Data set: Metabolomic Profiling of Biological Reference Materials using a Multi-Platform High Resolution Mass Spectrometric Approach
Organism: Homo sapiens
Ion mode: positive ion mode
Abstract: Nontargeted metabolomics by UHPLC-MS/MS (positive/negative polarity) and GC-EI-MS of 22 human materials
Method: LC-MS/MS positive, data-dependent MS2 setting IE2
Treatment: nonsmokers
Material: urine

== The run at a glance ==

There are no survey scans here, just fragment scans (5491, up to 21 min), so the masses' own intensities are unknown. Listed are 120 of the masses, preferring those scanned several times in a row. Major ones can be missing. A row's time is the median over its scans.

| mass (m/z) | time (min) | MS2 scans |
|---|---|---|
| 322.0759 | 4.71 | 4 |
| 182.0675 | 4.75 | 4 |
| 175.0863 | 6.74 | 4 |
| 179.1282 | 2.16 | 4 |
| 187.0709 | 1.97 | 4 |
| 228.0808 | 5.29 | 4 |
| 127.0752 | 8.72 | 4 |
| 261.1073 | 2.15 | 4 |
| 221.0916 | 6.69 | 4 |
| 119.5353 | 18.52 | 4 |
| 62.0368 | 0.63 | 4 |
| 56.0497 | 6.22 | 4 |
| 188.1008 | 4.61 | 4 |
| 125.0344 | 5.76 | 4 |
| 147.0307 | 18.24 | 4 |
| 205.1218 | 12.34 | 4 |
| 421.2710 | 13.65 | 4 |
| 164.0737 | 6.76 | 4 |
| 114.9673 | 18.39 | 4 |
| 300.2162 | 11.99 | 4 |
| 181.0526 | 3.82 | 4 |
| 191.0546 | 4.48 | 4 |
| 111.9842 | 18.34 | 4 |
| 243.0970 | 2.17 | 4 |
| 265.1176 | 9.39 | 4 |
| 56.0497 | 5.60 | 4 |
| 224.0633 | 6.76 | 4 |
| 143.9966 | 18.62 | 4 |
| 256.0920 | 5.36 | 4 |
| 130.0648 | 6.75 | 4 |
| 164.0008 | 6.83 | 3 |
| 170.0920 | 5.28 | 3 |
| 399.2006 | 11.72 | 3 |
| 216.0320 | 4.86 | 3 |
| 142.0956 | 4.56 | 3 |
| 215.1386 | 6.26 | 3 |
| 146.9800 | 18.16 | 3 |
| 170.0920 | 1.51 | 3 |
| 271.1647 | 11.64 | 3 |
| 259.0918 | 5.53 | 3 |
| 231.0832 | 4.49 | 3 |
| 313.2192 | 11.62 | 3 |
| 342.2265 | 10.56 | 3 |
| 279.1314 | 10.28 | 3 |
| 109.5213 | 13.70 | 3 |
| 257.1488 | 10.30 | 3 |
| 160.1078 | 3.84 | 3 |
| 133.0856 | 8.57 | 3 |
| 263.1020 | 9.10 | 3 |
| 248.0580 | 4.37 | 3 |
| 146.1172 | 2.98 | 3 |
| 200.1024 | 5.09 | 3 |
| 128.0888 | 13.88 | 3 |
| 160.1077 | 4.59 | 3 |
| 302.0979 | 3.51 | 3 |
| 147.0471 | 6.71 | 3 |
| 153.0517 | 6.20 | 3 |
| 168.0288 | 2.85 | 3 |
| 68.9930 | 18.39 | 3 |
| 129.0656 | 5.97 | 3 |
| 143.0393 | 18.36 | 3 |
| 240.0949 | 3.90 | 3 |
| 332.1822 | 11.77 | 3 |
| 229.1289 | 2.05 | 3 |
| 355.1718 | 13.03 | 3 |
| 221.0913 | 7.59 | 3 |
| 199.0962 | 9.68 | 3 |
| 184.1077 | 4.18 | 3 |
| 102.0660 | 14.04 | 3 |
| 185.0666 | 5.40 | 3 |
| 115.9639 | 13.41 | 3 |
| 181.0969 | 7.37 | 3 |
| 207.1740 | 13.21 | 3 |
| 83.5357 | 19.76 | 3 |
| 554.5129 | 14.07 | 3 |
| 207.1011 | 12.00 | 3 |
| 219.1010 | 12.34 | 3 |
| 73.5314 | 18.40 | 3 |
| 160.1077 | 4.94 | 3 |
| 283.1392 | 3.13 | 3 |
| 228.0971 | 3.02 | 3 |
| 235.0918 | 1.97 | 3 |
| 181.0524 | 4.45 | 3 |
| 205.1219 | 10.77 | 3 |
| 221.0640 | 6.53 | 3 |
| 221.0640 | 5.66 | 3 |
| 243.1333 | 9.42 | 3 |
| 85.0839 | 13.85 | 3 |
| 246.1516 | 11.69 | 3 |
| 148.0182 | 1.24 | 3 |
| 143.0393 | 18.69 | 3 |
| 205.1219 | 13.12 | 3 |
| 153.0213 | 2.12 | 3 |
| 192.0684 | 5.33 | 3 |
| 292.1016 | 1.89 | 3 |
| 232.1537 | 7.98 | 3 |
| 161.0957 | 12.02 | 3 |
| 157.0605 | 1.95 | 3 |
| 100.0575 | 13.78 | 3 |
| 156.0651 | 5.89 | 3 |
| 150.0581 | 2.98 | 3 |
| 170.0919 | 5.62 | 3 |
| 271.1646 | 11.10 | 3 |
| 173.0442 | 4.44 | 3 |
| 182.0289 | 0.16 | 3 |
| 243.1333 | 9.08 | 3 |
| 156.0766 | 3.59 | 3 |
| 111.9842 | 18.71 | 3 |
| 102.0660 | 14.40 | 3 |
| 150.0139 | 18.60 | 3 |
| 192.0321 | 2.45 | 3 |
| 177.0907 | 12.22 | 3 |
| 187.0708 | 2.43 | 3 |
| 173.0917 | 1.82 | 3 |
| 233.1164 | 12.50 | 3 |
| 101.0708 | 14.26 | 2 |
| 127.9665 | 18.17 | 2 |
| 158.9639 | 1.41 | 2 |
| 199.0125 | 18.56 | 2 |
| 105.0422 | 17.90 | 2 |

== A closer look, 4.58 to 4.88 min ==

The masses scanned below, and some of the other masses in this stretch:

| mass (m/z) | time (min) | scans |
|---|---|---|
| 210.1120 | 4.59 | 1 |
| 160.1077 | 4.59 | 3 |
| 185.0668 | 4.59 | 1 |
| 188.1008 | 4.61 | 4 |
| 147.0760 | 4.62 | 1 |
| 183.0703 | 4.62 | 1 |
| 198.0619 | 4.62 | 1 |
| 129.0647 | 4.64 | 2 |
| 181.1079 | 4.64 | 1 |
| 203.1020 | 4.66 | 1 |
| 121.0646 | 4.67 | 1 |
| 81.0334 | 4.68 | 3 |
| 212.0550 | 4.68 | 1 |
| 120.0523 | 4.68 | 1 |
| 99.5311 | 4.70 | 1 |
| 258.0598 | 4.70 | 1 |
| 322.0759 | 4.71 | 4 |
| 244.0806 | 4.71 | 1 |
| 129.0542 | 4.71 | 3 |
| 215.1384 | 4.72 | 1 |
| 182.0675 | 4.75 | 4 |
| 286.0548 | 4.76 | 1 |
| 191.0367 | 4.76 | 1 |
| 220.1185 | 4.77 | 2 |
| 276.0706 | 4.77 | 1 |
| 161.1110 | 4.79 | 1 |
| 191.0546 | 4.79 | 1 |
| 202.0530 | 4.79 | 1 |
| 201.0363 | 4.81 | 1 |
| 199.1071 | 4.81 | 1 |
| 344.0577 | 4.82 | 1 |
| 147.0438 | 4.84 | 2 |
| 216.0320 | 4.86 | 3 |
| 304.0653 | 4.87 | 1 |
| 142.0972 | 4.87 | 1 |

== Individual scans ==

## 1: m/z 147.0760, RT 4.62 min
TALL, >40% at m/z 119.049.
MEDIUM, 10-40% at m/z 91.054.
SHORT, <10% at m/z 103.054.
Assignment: Composition C5H11N2O3+; not identified further. Much of the strong signal is not assigned to this ion.

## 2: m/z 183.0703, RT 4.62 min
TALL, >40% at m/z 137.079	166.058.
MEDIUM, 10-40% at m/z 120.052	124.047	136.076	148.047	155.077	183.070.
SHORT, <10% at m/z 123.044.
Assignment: Composition C6H8N5O2+; not identified further. What was isolated is the M+1 isotope of that ion.

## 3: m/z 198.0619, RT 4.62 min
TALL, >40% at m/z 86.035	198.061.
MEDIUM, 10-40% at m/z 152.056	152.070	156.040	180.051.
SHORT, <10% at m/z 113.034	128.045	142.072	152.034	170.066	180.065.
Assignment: Composition C6H8N5O3+; not identified further. Confidence 1.00.
Ranked candidates for C6H7N5O3 [M+H]+:
CN1C(=O)NC2=NNC=NC2(O)C1=O (0.21)
Nc1nc2c(c(=O)[nH]1)NC(=O)C(O)N2 (in silico) (0.07)
2-amino-4-hydroxy-9-methyl-1H-purine-6,8-dione, CN1C(=O)N=C2C(=O)NC(N)=NC21O (0.04)
something else (0.68)
Assigned peaks:
113.034 = C4H5N2O2+ (loss of C2H3N3O)
128.045 = C4H6N3O2+ (loss of C2H2N2O)
152.056 = C5H6N5O+ (loss of CH2O2)
156.040 = C5H6N3O3+ (loss of CH2N2)
170.066 = C5H8N5O2+ (loss of CO)
180.051 = C6H6N5O2+ (loss of H2O)
198.061 = precursor

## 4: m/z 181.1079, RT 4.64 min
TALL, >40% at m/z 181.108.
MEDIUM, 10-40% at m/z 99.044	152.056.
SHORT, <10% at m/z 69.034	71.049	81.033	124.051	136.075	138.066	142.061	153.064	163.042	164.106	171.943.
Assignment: Composition C8H13N4O+; not identified further. A better scan would help confirm this.

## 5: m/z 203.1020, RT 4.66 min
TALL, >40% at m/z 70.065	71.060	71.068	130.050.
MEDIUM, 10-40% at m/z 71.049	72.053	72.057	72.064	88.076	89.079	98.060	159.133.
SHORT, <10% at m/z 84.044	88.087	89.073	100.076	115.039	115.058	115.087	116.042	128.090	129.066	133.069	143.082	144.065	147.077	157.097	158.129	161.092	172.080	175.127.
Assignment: Likely formula C8H14N2O4 ([M+H]+, ion C8H15N2O4+). Confidence 0.82. Likely class: Carboxylic acids and derivatives.
Assigned peaks:
70.065 = C4H8N+ (loss of C4H7NO4)
71.049 = C4H7O+ (loss of C4H8N2O3)
71.060 = C3H7N2+ (loss of C5H8O4)
84.044 = C4H6NO+ (loss of C4H9NO3)
88.076 = C4H10NO+ (loss of C4H5NO3)
98.060 = C5H8NO+ (loss of C3H7NO3)
100.076 = C5H10NO+ (loss of C3H5NO3)
115.039 = C5H7O3+ (loss of C3H8N2O)
115.087 = C5H11N2O+ (loss of C3H4O3)
129.066 = C5H9N2O2+ (loss of C3H6O2)
130.050 = C5H8NO3+ (loss of C3H7NO)
143.082 = C6H11N2O2+ (loss of C2H4O2)
144.065 = C6H10NO3+ (loss of C2H5NO)
147.077 = C5H11N2O3+ (loss of C3H4O)
157.097 = C7H13N2O2+ (loss of CH2O2)
161.092 = C6H13N2O3+ (loss of C2H2O)

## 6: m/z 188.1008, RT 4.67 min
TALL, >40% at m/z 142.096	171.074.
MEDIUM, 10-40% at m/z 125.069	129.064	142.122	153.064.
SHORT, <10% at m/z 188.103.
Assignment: Mass differences fit NH3 to 171.074, H2O + NH3 to 153.064, CH2O2 to 142.096.

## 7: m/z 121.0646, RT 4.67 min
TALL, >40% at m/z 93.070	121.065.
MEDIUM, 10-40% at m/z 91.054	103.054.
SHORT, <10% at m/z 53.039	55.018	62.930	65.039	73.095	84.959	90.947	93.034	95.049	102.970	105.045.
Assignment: Composition C8H9O+; not identified further. Confidence 1.00.
Assigned peaks:
53.039 = C4H5+ (loss of C4H4O)
55.018 = C3H3O+ (loss of C5H6)
65.039 = C5H5+ (loss of C3H4O)
91.054 = C7H7+ (loss of CH2O)
93.034 = C6H5O+ (loss of C2H4)
93.070 = C7H9+ (loss of CO)
95.049 = C6H7O+ (loss of C2H2)
103.054 = C8H7+ (loss of H2O)
121.065 = precursor

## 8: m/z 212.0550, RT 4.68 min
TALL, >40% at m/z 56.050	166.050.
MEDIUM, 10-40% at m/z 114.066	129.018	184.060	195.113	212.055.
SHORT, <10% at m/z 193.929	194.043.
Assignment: Composition C9H10NO5+; not identified further. Confidence 0.99. Likely class: Carboxylic acids and derivatives.
Assigned peaks:
56.050 = C3H6N+ (loss of C6H4O5)
129.018 = C5H5O4+ (loss of C4H5NO)
166.050 = C8H8NO3+ (loss of CH2O2)
184.060 = C8H10NO4+ (loss of CO)
212.055 = precursor

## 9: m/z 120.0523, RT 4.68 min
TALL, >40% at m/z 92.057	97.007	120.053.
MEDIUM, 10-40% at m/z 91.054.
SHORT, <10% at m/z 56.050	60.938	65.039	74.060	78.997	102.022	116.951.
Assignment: Composition C8H7O+; not identified further. What was isolated is the M+1 isotope of that ion.

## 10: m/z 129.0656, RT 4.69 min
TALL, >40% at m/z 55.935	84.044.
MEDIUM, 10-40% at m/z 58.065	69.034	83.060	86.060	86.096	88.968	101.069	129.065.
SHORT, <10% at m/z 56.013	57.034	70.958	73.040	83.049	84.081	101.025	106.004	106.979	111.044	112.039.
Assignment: Composition C5H9N2O2+; not identified further.

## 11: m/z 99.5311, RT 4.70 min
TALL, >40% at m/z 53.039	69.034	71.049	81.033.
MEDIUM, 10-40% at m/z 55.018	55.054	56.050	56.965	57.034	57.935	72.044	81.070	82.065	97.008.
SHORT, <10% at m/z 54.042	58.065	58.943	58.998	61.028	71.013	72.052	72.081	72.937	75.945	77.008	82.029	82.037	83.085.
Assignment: Unknown.

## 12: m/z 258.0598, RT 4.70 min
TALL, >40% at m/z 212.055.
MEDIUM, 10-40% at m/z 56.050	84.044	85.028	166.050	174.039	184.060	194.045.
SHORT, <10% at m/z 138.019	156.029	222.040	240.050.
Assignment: Composition C10H12NO7+; not identified further. Confidence 1.00. Likely class: Carboxylic acids and derivatives.
Assigned peaks:
56.050 = C3H6N+
84.044 = C4H6NO+ (loss of C6H6O6)
85.028 = C4H5O2+ (loss of C6H7NO5)
138.019 = C6H4NO3+ (loss of C4H8O4)
156.029 = C6H6NO4+ (loss of C4H6O3)
166.050 = C8H8NO3+ (loss of C2H4O4)
174.039 = C6H8NO5+ (loss of C4H4O2)
184.060 = C8H10NO4+ (loss of C2H2O3)
194.045 = C9H8NO4+ (loss of CH2O2 + H2O)
212.055 = C9H10NO5+ (loss of CH2O2)
222.040 = C10H8NO5+ (loss of 2 H2O)
240.050 = C10H10NO6+ (loss of H2O)

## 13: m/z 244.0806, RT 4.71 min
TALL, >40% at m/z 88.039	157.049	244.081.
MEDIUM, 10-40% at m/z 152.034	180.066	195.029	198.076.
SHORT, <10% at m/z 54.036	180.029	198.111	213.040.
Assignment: Ion formula probably C10H14NO6+. Confidence 0.85.
Assigned peaks:
88.039 = C3H6NO2+ (loss of C7H8O4)
152.034 = C7H6NO3+ (loss of C3H8O3)
157.049 = C7H9O4+ (loss of C3H5NO2)
180.029 = C8H6NO4+
180.066 = C9H10NO3+ (loss of CH2O2 + H2O)
195.029 = C9H7O5+
198.076 = C9H12NO4+ (loss of CH2O2)
213.040 = C9H9O6+ (loss of CH5N)
244.081 = precursor

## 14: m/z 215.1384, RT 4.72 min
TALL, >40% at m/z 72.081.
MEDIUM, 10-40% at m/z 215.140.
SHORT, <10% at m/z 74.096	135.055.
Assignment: Likely formula C10H18N2O3 ([M+H]+, ion C10H19N2O3+). Confidence 0.74.
Assigned peaks:
72.081 = C4H10N+ (loss of C6H9NO3)
74.096 = C4H12N+ (loss of C6H7NO3)
135.055 = C7H7N2O+
215.140 = precursor

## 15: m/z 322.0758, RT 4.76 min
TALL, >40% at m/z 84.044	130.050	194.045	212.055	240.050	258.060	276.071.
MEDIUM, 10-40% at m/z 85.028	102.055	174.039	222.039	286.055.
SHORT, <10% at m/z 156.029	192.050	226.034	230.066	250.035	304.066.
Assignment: Likely formula C11H15NO10 ([M+H]+, ion C11H16NO10+). Confidence 0.99. Likely class: Carboxylic acids and derivatives.
Ranked candidates for C11H15NO10 [M+H]+:
O=C(O)CCC(NC(=O)CC(O)(CC(=O)O)C(=O)O)C(=O)O (0.37)
O=C(O)CCC(NC(=O)C(O)(CC(=O)O)CC(=O)O)C(=O)O (0.11)
NC(CCC(=O)O)C(=O)OC(CC(=O)O)(CC(=O)O)C(=O)O (0.06)
something else (0.46)
Assigned peaks:
84.044 = C4H6NO+
85.028 = C4H5O2+
102.055 = C4H8NO2+
130.050 = C5H8NO3+ (loss of C6H8O7)
156.029 = C6H6NO4+ (loss of C5H10O6)
174.039 = C6H8NO5+ (loss of C5H8O5)
192.050 = C6H10NO6+ (loss of C5H6O4)
194.045 = C9H8NO4+
212.055 = C9H10NO5+ (loss of C2H6O5)
222.039 = C10H8NO5+
226.034 = C9H8NO6+
230.066 = C9H12NO6+ (loss of C2H4O4)
240.050 = C10H10NO6+
250.035 = C11H8NO6+
258.060 = C10H12NO7+ (loss of CH2O2 + H2O)
276.071 = C10H14NO8+ (loss of CH2O2)
286.055 = C11H12NO8+ (loss of 2 H2O)
304.066 = C11H14NO9+ (loss of H2O)

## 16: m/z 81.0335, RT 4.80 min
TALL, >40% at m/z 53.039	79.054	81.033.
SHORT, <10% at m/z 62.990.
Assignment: Composition C5H5O+; not identified further.

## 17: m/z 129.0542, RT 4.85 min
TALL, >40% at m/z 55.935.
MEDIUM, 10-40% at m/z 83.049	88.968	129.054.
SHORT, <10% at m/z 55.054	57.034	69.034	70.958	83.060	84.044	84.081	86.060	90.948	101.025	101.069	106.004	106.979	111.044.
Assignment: Ion formula probably C6H9O3+.

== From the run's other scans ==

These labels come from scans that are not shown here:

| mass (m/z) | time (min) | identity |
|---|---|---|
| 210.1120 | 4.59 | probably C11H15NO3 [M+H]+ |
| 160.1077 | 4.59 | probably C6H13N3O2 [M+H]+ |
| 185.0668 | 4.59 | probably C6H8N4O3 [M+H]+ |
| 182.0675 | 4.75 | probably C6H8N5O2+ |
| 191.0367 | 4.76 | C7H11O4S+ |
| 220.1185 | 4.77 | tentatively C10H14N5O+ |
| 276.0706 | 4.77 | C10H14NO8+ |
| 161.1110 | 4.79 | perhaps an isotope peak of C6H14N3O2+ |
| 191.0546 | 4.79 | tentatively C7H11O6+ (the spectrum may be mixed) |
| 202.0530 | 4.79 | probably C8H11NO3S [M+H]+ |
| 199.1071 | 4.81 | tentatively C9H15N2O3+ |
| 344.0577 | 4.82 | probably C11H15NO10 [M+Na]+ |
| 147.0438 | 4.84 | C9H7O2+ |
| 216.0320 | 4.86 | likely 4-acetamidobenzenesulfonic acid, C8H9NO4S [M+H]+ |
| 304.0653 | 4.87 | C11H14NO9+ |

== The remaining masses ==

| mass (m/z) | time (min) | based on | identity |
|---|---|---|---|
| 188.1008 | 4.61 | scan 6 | unlabelled |
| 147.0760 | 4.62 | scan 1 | probably C5H11N2O3+ (the spectrum may be mixed) |
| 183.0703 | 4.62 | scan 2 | perhaps an isotope peak of C6H8N5O2+ |
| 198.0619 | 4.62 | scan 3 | C6H8N5O3+ |
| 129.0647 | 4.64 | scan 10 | probably C5H9N2O2+ |
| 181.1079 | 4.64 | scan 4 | probably C8H13N4O+ |
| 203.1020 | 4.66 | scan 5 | probably C8H14N2O4 [M+H]+ |
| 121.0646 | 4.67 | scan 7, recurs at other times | C8H9O+ (perhaps background, or a peak's tail) |
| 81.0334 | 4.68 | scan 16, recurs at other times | probably C5H5O+ (perhaps background, or a peak's tail) |
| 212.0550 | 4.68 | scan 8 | C9H10NO5+ |
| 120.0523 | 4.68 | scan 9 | perhaps an isotope peak of C8H7O+ |
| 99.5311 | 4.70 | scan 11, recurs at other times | unlabelled (perhaps background, or a peak's tail) |
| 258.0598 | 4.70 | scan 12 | C10H12NO7+ |
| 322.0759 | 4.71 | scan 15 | probably C11H15NO10 [M+H]+ |
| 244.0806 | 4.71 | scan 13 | tentatively C10H14NO6+ |
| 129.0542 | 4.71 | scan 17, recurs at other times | tentatively C6H9O3+ (perhaps background, or a peak's tail) |
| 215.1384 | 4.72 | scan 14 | probably C10H18N2O3 [M+H]+ |
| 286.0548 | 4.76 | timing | probably [M+H-2H2O]+ of the molecule that gives 322.0759 (C11H15NO10) |
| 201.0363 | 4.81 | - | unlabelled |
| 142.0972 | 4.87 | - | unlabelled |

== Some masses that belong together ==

- At 4.71 min, 2 masses probably come from one molecule, C11H15NO10: 322.0759 [M+H]+ and 286.0548 [M+H-2H2O]+.